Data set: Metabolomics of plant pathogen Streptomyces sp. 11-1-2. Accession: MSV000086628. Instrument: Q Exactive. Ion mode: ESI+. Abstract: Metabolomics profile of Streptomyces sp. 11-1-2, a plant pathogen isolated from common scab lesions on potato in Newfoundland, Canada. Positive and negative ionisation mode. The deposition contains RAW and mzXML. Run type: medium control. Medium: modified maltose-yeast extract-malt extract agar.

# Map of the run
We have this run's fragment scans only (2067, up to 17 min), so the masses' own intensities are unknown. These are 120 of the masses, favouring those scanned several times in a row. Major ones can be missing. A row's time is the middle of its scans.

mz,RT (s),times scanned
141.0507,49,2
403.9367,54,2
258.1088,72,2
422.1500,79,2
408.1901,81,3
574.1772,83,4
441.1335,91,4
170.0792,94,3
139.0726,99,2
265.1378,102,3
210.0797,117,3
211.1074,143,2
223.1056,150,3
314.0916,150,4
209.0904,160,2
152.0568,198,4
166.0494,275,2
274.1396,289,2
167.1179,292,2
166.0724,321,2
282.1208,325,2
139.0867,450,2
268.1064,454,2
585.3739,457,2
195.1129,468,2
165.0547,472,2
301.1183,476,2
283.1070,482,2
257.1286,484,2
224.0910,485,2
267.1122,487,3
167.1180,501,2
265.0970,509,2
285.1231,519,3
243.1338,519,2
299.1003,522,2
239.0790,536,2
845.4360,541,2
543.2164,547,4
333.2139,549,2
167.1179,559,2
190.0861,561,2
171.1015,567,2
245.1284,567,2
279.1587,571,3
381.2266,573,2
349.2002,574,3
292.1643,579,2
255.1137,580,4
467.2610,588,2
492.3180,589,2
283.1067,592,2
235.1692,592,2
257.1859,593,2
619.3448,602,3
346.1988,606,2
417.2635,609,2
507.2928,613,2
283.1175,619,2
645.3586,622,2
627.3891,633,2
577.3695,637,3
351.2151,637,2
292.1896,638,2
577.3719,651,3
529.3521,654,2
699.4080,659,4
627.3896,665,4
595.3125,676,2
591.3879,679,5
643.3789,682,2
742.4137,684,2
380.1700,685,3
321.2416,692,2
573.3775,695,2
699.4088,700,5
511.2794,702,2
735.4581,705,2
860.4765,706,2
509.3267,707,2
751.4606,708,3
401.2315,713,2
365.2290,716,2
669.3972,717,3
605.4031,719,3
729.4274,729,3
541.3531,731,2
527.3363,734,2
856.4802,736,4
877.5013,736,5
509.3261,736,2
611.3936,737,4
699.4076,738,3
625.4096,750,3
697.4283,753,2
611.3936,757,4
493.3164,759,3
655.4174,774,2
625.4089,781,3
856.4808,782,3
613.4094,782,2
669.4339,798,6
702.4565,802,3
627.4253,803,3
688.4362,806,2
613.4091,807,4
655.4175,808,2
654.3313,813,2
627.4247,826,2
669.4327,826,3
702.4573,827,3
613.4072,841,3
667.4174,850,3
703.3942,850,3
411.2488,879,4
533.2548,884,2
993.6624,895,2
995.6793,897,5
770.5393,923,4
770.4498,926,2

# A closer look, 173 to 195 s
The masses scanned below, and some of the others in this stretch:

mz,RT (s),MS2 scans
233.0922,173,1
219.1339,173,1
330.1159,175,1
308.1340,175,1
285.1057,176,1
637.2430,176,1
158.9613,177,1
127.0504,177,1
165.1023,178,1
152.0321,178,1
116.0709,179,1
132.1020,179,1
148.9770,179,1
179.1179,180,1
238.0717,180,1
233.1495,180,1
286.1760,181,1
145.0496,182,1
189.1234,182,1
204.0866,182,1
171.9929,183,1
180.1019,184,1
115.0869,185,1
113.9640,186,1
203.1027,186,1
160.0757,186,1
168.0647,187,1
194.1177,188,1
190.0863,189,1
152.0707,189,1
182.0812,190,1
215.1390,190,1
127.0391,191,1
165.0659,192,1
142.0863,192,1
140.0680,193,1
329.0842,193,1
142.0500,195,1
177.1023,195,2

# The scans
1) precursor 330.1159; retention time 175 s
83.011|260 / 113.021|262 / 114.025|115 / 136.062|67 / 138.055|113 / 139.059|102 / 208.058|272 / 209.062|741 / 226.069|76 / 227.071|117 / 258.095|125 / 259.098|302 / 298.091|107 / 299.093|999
C12H21NNaO8+; most likely C12H21NO8 as [M+Na]+. No structure assigned.

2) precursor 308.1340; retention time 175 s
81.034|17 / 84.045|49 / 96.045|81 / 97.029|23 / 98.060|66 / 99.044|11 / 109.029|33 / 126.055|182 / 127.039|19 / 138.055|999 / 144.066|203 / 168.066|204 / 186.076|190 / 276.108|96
Comes out with scan 1, and the two masses fit one molecule, C12H21NO8, as [M+Na]+ there and [M+H]+ here. [M+H]+ of C12H21NO8; a weak lead is COC1OC(CO)C(O)C(OC(C)C(=O)O)C1NC(C)=O or something close to it. Estimated probability 0.52.
Peak assignments:
- m/z 84.045 C4H6NO+
- m/z 96.045 C5H6NO+
- m/z 98.060 C5H8NO+
- m/z 126.055 C6H8NO2+
- m/z 138.055 C7H8NO2+
- m/z 144.066 C6H10NO3+
- m/z 168.066 C8H10NO3+
- m/z 186.076 C8H12NO4+
- m/z 276.108 C11H18NO7+
Structure candidates for C12H21NO8 [M+H]+, most likely first:
- COC1OC(CO)C(O)C(OC(C)C(=O)O)C1NC(C)=O, p=0.44
- other, p=0.56

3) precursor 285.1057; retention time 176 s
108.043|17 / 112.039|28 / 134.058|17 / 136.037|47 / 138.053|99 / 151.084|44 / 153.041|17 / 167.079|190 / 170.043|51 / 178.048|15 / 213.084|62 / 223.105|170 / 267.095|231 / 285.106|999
C10H18N2NaO6+; most likely C10H18N2O6 as [M+Na]+. No structure assigned. Estimated probability 0.89.
Peak assignments:
- m/z 108.043 C4H7NNaO+
- m/z 112.039 C5H6NO2+
- m/z 134.058 C6H9NNaO+
- m/z 136.037 C5H7NNaO2+
- m/z 138.053 C5H9NNaO2+
- m/z 151.084 C6H12N2NaO+
- m/z 167.079 C6H12N2NaO2+
- m/z 170.043 C5H9NNaO4+
- m/z 178.048 C7H9NNaO3+
- m/z 213.084 C7H14N2NaO4+
- m/z 223.105 C9H16N2NaO3+
- m/z 267.095 C10H16N2NaO5+
- m/z 285.106 precursor

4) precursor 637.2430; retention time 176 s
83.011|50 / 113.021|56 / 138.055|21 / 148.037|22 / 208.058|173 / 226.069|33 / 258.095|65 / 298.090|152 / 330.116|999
Comes out with scan 2, and the two masses fit one molecule, C12H21NO8, as [M+H]+ there and [2M+Na]+ here. So this ion is probably C24H42N2NaO16+.
Peak assignments:
- m/z 83.011 C2H4NaO2+
- m/z 113.021 C3H6NaO3+
- m/z 208.058 C8H11NNaO4+
- m/z 258.095 C9H17NNaO6+
- m/z 298.090 C11H17NNaO7+
- m/z 330.116 C12H21NNaO8+

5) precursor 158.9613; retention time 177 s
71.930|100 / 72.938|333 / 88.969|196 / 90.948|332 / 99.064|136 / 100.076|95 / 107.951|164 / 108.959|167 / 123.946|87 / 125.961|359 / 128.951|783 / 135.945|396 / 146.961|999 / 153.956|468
Reads as salt cluster ion. Estimated probability 0.80.

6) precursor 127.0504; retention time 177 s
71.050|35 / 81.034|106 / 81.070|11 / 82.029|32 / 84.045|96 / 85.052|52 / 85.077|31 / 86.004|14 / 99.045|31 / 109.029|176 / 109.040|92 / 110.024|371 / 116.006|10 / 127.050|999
[M+H]+ of C5H6N2O2, probably Thymine, Cc1cnc(O)nc1O. Estimated probability 0.86.
Peak assignments:
- m/z 71.050 C4H7O+
- m/z 82.029 C4H4NO+
- m/z 84.045 C4H6NO+
- m/z 109.040 C5H5N2O+
- m/z 110.024 C5H4NO2+
- m/z 127.050 precursor
Structure candidates for C5H6N2O2 [M+H]+, most likely first:
- Thymine, Cc1cnc(O)nc1O, p=0.86
- other, p=0.14

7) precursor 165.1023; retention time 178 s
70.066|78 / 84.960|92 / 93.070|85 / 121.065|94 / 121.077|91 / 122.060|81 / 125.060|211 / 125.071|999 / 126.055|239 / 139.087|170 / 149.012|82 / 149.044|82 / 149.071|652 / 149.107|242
Ion formula C9H13N2O+; adduct and structure open. Estimated probability 0.99.
Peak assignments:
- m/z 70.066 C4H8N+
- m/z 93.070 C7H9+
- m/z 121.065 C8H9O+
- m/z 121.077 C7H9N2+
- m/z 122.060 C7H8NO+
- m/z 125.071 C6H9N2O+
- m/z 139.087 C7H11N2O+
- m/z 149.071 C8H9N2O+

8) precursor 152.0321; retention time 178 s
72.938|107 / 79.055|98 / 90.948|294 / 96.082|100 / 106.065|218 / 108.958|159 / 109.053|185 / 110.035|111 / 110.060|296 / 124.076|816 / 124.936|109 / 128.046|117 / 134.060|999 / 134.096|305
Ion formula C7H6NO3+; adduct and structure open.

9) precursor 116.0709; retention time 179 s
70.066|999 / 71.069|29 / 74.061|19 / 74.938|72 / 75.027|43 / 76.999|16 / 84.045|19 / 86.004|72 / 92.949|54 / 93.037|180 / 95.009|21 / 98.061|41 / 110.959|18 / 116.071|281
C5H10NO2+; most likely C5H9NO2 as [M+H]+. No structure assigned. Estimated probability 0.93.
Peak assignments:
- m/z 70.066 C4H8N+
- m/z 98.061 C5H8NO+
- m/z 116.071 precursor
Structure candidates for C5H9NO2 [M+H]+, most likely first:
- Proline, O=C(O)C1CCCN1, p=0.20
- other, p=0.80

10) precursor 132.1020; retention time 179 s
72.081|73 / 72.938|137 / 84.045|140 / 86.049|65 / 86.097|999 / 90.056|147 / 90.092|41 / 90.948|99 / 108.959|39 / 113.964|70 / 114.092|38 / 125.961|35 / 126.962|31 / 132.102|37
C6H14NO2+; most likely C6H13NO2 as [M+H]+. No structure assigned. Estimated probability 0.94. Class: Carboxylic acids and derivatives.
Peak assignments:
- m/z 72.081 C4H10N+
- m/z 84.045 C4H6NO+
- m/z 86.097 C5H12N+
- m/z 90.056 C3H8NO2+
- m/z 90.092 C4H12NO+
- m/z 132.102 precursor
Structure candidates for C6H13NO2 [M+H]+, most likely first:
- Leucine, CC(C)CC(N)C(=O)O, p=0.23
- 2-(propylamino)propanoic acid, CCCNC(C)C(=O)O, p=0.04
- 2-(propan-2-ylamino)propanoic acid, CC(C)NC(C)C(=O)O, p=0.04
- other, p=0.69

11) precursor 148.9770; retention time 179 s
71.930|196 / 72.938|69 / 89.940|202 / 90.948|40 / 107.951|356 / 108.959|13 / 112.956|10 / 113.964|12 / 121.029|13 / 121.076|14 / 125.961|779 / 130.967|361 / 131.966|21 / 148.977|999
Reads as inorganic or metal-containing ion. Estimated probability 0.80.

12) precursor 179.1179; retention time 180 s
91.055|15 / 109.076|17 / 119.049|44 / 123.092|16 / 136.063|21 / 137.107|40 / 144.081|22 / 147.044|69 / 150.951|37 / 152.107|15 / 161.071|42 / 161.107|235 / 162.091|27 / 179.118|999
Ion formula C10H15N2O+; adduct and structure open. Estimated probability 0.99.
Peak assignments:
- m/z 91.055 C7H7+
- m/z 109.076 C6H9N2+
- m/z 119.049 C8H7O+
- m/z 123.092 C7H11N2+
- m/z 137.107 C8H13N2+
- m/z 144.081 C10H10N+
- m/z 152.107 C9H14NO+
- m/z 161.107 C10H13N2+
- m/z 162.091 C10H12NO+
- m/z 179.118 precursor

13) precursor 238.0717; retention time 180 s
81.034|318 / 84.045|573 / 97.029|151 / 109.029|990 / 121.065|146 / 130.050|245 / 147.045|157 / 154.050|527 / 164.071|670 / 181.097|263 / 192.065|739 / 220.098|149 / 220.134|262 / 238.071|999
C11H12NO5+; most likely C11H11NO5 as [M+H]+. No structure assigned. Estimated probability 0.77.
Peak assignments:
- m/z 81.034 C5H5O+
- m/z 84.045 C4H6NO+
- m/z 97.029 C5H5O2+
- m/z 109.029 C6H5O2+
- m/z 121.065 C8H9O+
- m/z 130.050 C5H8NO3+
- m/z 147.045 C9H7O2+
- m/z 154.050 C7H8NO3+
- m/z 164.071 C9H10NO2+
- m/z 192.065 C10H10NO3+
- m/z 238.071 precursor
Structure candidates for C11H11NO5 [M+H]+, most likely first:
- O=C(CN1C(=O)CCC1C(=O)O)c1ccco1, p=0.38
- other, p=0.62

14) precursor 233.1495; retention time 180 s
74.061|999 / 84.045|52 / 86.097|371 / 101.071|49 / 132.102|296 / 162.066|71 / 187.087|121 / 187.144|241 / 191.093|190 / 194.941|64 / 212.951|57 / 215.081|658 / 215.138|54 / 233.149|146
C10H21N2O4+; most likely C10H20N2O4 as [M+H]+. No structure assigned. Estimated probability 0.91. Class: Carboxylic acids and derivatives.
Peak assignments:
- m/z 74.061 C3H8NO+
- m/z 84.045 C4H6NO+
- m/z 86.097 C5H12N+
- m/z 101.071 C4H9N2O+
- m/z 132.102 C6H14NO2+
- m/z 187.144 C9H19N2O2+
- m/z 233.149 precursor

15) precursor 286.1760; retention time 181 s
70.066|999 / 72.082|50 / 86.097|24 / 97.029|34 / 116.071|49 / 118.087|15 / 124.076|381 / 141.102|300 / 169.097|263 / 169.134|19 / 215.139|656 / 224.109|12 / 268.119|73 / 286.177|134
[M+H]+ of C13H23N3O4; a weak lead is Ala-Pro-Val, CC(N)C(=O)N1CCCC1C(=O)NC(C(=O)O)C(C)C or something close to it. Estimated probability 0.65.
Peak assignments:
- m/z 70.066 C4H8N+
- m/z 72.082 C4H10N+
- m/z 116.071 C5H10NO2+
- m/z 124.076 C7H10NO+
- m/z 141.102 C7H13N2O+
- m/z 169.097 C8H13N2O2+
- m/z 215.139 C10H19N2O3+
- m/z 286.177 precursor

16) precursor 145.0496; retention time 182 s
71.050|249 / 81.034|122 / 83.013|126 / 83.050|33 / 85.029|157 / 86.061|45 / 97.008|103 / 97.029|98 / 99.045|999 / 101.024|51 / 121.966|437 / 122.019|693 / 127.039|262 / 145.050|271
Ion formula C6H9O4+; adduct and structure open. Estimated probability 1.00.
Peak assignments:
- m/z 71.050 C4H7O+
- m/z 81.034 C5H5O+
- m/z 83.013 C4H3O2+
- m/z 85.029 C4H5O2+
- m/z 97.029 C5H5O2+
- m/z 99.045 C5H7O2+
- m/z 101.024 C4H5O3+
- m/z 127.039 C6H7O3+
- m/z 145.050 precursor

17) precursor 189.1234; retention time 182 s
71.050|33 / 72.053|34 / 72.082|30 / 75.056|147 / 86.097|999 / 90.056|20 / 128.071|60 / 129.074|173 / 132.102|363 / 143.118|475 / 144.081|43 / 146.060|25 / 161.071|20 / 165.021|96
C8H17N2O3+; most likely C8H16N2O3 as [M+H]+. No structure assigned. Estimated probability 0.95. Class: Carboxylic acids and derivatives.
Peak assignments:
- m/z 75.056 C2H7N2O+
- m/z 86.097 C5H12N+
- m/z 128.071 C6H10NO2+
- m/z 132.102 C6H14NO2+
- m/z 143.118 C7H15N2O+
Structure candidates for C8H16N2O3 [M+H]+, most likely first:
- Gly-Ile, CCC(C)C(NC(=O)CN)C(=O)O, p=0.15
- Gly-Leu, CC(C)CC(NC(=O)CN)C(=O)O, p=0.12
- other, p=0.73

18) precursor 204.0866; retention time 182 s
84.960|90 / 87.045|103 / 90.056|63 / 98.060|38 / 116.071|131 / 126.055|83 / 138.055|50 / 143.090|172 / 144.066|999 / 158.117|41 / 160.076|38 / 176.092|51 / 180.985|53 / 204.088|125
Ion formula C8H14NO5+; adduct and structure open. Estimated probability 1.00.
Peak assignments:
- m/z 87.045 C4H7O2+
- m/z 90.056 C3H8NO2+
- m/z 116.071 C5H10NO2+
- m/z 126.055 C6H8NO2+
- m/z 138.055 C7H8NO2+
- m/z 144.066 C6H10NO3+
- m/z 176.092 C7H14NO4+
- m/z 204.088 precursor

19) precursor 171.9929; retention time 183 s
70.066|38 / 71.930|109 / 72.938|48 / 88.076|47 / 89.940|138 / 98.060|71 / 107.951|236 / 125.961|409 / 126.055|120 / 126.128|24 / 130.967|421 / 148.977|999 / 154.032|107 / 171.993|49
Reads as inorganic or metal-containing ion. Estimated probability 0.80.

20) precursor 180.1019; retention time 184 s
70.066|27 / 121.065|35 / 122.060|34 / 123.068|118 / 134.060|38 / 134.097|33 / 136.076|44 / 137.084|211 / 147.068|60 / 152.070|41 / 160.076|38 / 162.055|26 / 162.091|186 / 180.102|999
C10H14NO2+; most likely C10H13NO2 as [M+H]+. No structure assigned. Estimated probability 0.84.
Peak assignments:
- m/z 70.066 C4H8N+
- m/z 121.065 C8H9O+
- m/z 122.060 C7H8NO+
- m/z 123.068 C7H9NO+•
- m/z 134.060 C8H8NO+
- m/z 134.097 C9H12N+
- m/z 136.076 C8H10NO+
- m/z 137.084 C8H11NO+•
- m/z 147.068 C9H9NO+•
- m/z 152.070 C8H10NO2+
- m/z 162.091 C10H12NO+
- m/z 180.102 precursor

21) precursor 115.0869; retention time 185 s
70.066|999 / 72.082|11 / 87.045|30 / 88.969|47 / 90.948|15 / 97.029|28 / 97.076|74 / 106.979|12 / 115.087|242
Ion formula C5H11N2O+; adduct and structure open. Estimated probability 1.00.
Peak assignments:
- m/z 70.066 C4H8N+
- m/z 97.076 C5H9N2+
- m/z 115.087 precursor
Structure candidates, most likely first:
- 3-aminopiperidin-2-one, NC1CCCNC1=O as [M+H]+, p=0.18
- Ornithine, NCCCC(N)C(=O)O as [M+H-H2O]+, p=0.10
- other, p=0.72

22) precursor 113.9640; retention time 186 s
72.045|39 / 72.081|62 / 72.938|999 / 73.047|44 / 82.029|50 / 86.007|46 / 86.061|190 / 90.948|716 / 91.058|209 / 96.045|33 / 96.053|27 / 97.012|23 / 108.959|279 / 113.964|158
Reads as iron adduct ion (FeC2H4NO+). Estimated probability 0.97.

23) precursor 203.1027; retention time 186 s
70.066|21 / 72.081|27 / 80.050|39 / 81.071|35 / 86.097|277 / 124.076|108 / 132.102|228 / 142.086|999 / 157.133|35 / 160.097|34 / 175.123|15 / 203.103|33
Ion formula C8H15N2O4+; adduct and structure open. Estimated probability 1.00.
Peak assignments:
- m/z 86.097 C5H12N+
- m/z 124.076 C7H10NO+
- m/z 132.102 C6H14NO2+
- m/z 142.086 C7H12NO2+
- m/z 203.103 precursor
Structure candidates for C8H14N2O4 [M+H]+, most likely first:
- 2-[[(2S)-2-acetamidopropanoyl]amino]propanoic acid, CC(=O)NC(C)C(=O)NC(C)C(=O)O, p=0.12
- 2-(3-acetamidopropanoylamino)propanoic acid, CC(=O)NCCC(=O)NC(C)C(=O)O (in silico), p=0.04
- other, p=0.84

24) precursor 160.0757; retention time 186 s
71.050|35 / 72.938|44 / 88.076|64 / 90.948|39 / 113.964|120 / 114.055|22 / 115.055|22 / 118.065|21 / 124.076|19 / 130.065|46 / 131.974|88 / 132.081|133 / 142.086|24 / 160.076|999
C10H10NO+; most likely C10H9NO as [M+H]+. No structure assigned.

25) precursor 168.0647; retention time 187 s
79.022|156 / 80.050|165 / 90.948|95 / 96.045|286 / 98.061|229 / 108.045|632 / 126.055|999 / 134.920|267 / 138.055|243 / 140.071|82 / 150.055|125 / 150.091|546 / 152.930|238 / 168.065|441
Ion formula C8H10NO3+; adduct and structure open. Estimated probability 0.99.
Peak assignments:
- m/z 80.050 C5H6N+
- m/z 96.045 C5H6NO+
- m/z 98.061 C5H8NO+
- m/z 108.045 C6H6NO+
- m/z 126.055 C6H8NO2+
- m/z 138.055 C7H8NO2+
- m/z 140.071 C7H10NO2+
- m/z 150.055 C8H8NO2+
- m/z 168.065 precursor

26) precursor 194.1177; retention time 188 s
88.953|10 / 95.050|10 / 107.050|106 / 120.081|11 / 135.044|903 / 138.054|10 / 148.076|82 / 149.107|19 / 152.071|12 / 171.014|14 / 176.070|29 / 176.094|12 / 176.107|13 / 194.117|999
[M]+ of C11H16NO2; a weak lead is (4-carboxyphenyl)methyl-trimethylazanium, C[N+](C)(C)Cc1ccc(C(=O)O)cc1 or something close to it. Estimated probability 0.51.
Peak assignments:
- m/z 107.050 C7H7O+
- m/z 135.044 C8H7O2+
- m/z 148.076 C9H10NO+
- m/z 194.117 precursor
Structure candidates for C11H16NO2 [M]+, most likely first:
- (4-carboxyphenyl)methyl-trimethylazanium, C[N+](C)(C)Cc1ccc(C(=O)O)cc1, p=0.33
- (3-carboxyphenyl)methyl-trimethylazanium, C[N+](C)(C)Cc1cccc(C(=O)O)c1, p=0.06
- other, p=0.61

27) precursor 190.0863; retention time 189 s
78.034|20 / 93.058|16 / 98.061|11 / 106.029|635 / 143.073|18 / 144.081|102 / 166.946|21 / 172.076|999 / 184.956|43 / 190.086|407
Ion formula C11H12NO2+; adduct and structure open. Estimated probability 0.99.
Peak assignments:
- m/z 106.029 C6H4NO+
- m/z 144.081 C10H10N+
- m/z 172.076 C11H10NO+
- m/z 190.086 precursor

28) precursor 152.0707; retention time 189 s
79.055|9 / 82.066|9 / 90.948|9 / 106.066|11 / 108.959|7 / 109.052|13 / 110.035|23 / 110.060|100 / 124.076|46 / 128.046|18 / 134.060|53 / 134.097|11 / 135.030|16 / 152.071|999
Ion formula C8H10NO2+; adduct and structure open. Estimated probability 0.99.
Peak assignments:
- m/z 79.055 C6H7+
- m/z 82.066 C5H8N+
- m/z 106.066 C7H8N+
- m/z 109.052 C6H7NO+•
- m/z 110.060 C6H8NO+
- m/z 124.076 C7H10NO+
- m/z 134.060 C8H8NO+
- m/z 152.071 precursor

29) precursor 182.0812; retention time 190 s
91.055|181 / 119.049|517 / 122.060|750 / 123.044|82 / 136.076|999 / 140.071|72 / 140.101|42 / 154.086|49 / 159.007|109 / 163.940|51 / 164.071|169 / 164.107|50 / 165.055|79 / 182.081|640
C9H12NO3+; most likely C9H11NO3 as [M+H]+. No structure assigned. Estimated probability 0.85.
Peak assignments:
- m/z 91.055 C7H7+
- m/z 119.049 C8H7O+
- m/z 122.060 C7H8NO+
- m/z 123.044 C7H7O2+
- m/z 136.076 C8H10NO+
- m/z 140.071 C7H10NO2+
- m/z 154.086 C8H12NO2+
- m/z 164.071 C9H10NO2+
- m/z 165.055 C9H9O3+
- m/z 182.081 precursor
Structure candidates for C9H11NO3 [M+H]+, most likely first:
- Tyrosine, NC(Cc1ccc(O)cc1)C(=O)O, p=0.16
- 3-(5-amino-4-oxocyclohexa-1,5-dien-1-yl)propanoic acid, NC1=CC(CCC(=O)O)=CCC1=O, p=0.05
- o-Tyrosine, NC(Cc1ccccc1O)C(=O)O, p=0.04
- other, p=0.75

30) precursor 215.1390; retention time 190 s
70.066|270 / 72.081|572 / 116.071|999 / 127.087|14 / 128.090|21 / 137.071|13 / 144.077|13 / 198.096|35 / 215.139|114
Likely Valylproline, CC(C)C(N)C(=O)N1CCCC1C(=O)O or a close isomer (C10H18N2O3, [M+H]+). Estimated probability 0.76.
Peak assignments:
- m/z 70.066 C4H8N+
- m/z 72.081 C4H10N+
- m/z 116.071 C5H10NO2+
- m/z 215.139 precursor

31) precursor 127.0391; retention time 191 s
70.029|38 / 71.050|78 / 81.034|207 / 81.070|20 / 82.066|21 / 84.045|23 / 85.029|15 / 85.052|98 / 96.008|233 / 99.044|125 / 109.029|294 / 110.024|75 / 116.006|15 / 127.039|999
Ion formula probably C6H7O3+. Possibly formed in the source. Estimated probability 0.81.
Peak assignments:
- m/z 71.050 C4H7O+
- m/z 81.034 C5H5O+
- m/z 85.029 C4H5O2+
- m/z 99.044 C5H7O2+
- m/z 109.029 C6H5O2+
- m/z 127.039 precursor

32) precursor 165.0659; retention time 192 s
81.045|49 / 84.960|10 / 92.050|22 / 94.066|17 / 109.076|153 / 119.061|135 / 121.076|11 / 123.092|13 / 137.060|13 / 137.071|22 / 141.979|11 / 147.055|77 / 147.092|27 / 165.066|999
Ion formula C8H9N2O2+; adduct and structure open. Estimated probability 1.00.
Peak assignments:
- m/z 81.045 C4H5N2+
- m/z 92.050 C6H6N+
- m/z 94.066 C6H8N+
- m/z 109.076 C6H9N2+
- m/z 119.061 C7H7N2+
- m/z 121.076 C7H9N2+
- m/z 137.071 C7H9N2O+
- m/z 147.055 C8H7N2O+
- m/z 165.066 precursor

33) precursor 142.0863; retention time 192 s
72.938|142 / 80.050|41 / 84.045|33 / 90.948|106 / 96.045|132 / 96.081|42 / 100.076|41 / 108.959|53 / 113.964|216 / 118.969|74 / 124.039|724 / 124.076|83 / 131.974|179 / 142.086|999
Ion formula probably C7H12NO2+.

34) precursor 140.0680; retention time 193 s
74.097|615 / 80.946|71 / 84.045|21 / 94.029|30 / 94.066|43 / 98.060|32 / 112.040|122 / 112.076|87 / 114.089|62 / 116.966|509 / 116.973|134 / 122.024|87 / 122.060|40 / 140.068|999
Low-mass fragments fit 98.060 C5H8NO+.

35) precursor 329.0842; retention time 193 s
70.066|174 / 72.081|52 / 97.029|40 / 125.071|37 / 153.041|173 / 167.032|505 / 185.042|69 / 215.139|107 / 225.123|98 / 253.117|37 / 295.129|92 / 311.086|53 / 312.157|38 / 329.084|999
Precursor loses C6H10O5 to 167.032. Low-mass fragments fit 125.071 C6H9N2O+, 97.029 C5H5O2+, 70.066 C4H8N+. Commonly read as 70.066 (proline immonium), though other structures fit.

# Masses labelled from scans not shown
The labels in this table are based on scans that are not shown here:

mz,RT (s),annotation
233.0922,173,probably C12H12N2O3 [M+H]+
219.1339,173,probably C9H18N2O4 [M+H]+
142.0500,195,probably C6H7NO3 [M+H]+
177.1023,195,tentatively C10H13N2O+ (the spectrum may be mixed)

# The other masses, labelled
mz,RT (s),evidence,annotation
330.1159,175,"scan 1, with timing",probably [M+Na]+ of the molecule that gives 308.1340 (tentatively COC1OC(CO)C(O)C(OC(C)C(=O)O)C1NC(C)=O or an isomer)
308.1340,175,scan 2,"tentatively COC1OC(CO)C(O)C(OC(C)C(=O)O)C1NC(C)=O or an isomer, C12H21NO8 [M+H]+"
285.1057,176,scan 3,probably C10H18N2O6 [M+Na]+
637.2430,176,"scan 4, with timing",probably [2M+Na]+ of the molecule that gives 308.1340 (tentatively COC1OC(CO)C(O)C(OC(C)C(=O)O)C1NC(C)=O or an isomer)
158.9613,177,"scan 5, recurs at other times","probably a salt cluster ion (perhaps background, or a peak's tail)"
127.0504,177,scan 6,"likely Thymine, C5H6N2O2 [M+H]+"
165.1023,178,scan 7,C9H13N2O+
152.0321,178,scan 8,probably C7H6NO3+
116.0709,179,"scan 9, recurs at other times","probably C5H9NO2 [M+H]+ (perhaps background, or a peak's tail)"
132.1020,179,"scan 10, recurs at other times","probably C6H13NO2 [M+H]+ (perhaps background, or a peak's tail)"
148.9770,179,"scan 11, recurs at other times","probably an inorganic or metal-containing ion (perhaps background, or a peak's tail)"
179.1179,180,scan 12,C10H15N2O+
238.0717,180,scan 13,probably C11H11NO5 [M+H]+
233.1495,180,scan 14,probably C10H20N2O4 [M+H]+
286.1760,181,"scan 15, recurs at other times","tentatively Ala-Pro-Val or an isomer, C13H23N3O4 [M+H]+ (perhaps background, or a peak's tail)"
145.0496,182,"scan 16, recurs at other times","C6H9O4+ (perhaps background, or a peak's tail)"
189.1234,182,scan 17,probably C8H16N2O3 [M+H]+
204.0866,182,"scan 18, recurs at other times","C8H14NO5+ (perhaps background, or a peak's tail)"
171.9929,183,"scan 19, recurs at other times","probably an inorganic or metal-containing ion (perhaps background, or a peak's tail)"
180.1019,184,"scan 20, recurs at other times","probably C10H13NO2 [M+H]+ (perhaps background, or a peak's tail)"
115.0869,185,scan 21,C5H11N2O+
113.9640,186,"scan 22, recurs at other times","probably an iron adduct ion (perhaps background, or a peak's tail)"
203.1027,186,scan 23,C8H15N2O4+
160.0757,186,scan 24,probably C10H9NO [M+H]+
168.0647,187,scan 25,C8H10NO3+
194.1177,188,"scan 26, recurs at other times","tentatively (4-carboxyphenyl)methyl-trimethylazanium or an isomer, C11H16NO2 [M]+, usually a lab contaminant (perhaps background, or a peak's tail)"
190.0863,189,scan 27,C11H12NO2+
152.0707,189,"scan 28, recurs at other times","C8H10NO2+ (perhaps background, or a peak's tail)"
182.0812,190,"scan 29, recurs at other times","probably C9H11NO3 [M+H]+ (perhaps background, or a peak's tail)"
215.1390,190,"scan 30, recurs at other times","likely Valylproline or an isomer, C10H18N2O3 [M+H]+ (perhaps background, or a peak's tail)"
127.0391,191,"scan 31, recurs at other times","tentatively C6H7O3+ (perhaps background, or a peak's tail)"
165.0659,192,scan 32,C8H9N2O2+
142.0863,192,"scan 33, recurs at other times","tentatively C7H12NO2+ (perhaps background, or a peak's tail)"
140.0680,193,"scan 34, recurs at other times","unlabelled (perhaps background, or a peak's tail)"
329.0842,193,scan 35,unlabelled

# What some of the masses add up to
- At 175 s, 3 masses probably come from one molecule, tentatively COC1OC(CO)C(O)C(OC(C)C(=O)O)C1NC(C)=O or an isomer (C12H21NO8): 308.1340 [M+H]+, 330.1159 [M+Na]+ and 637.2430 [2M+Na]+.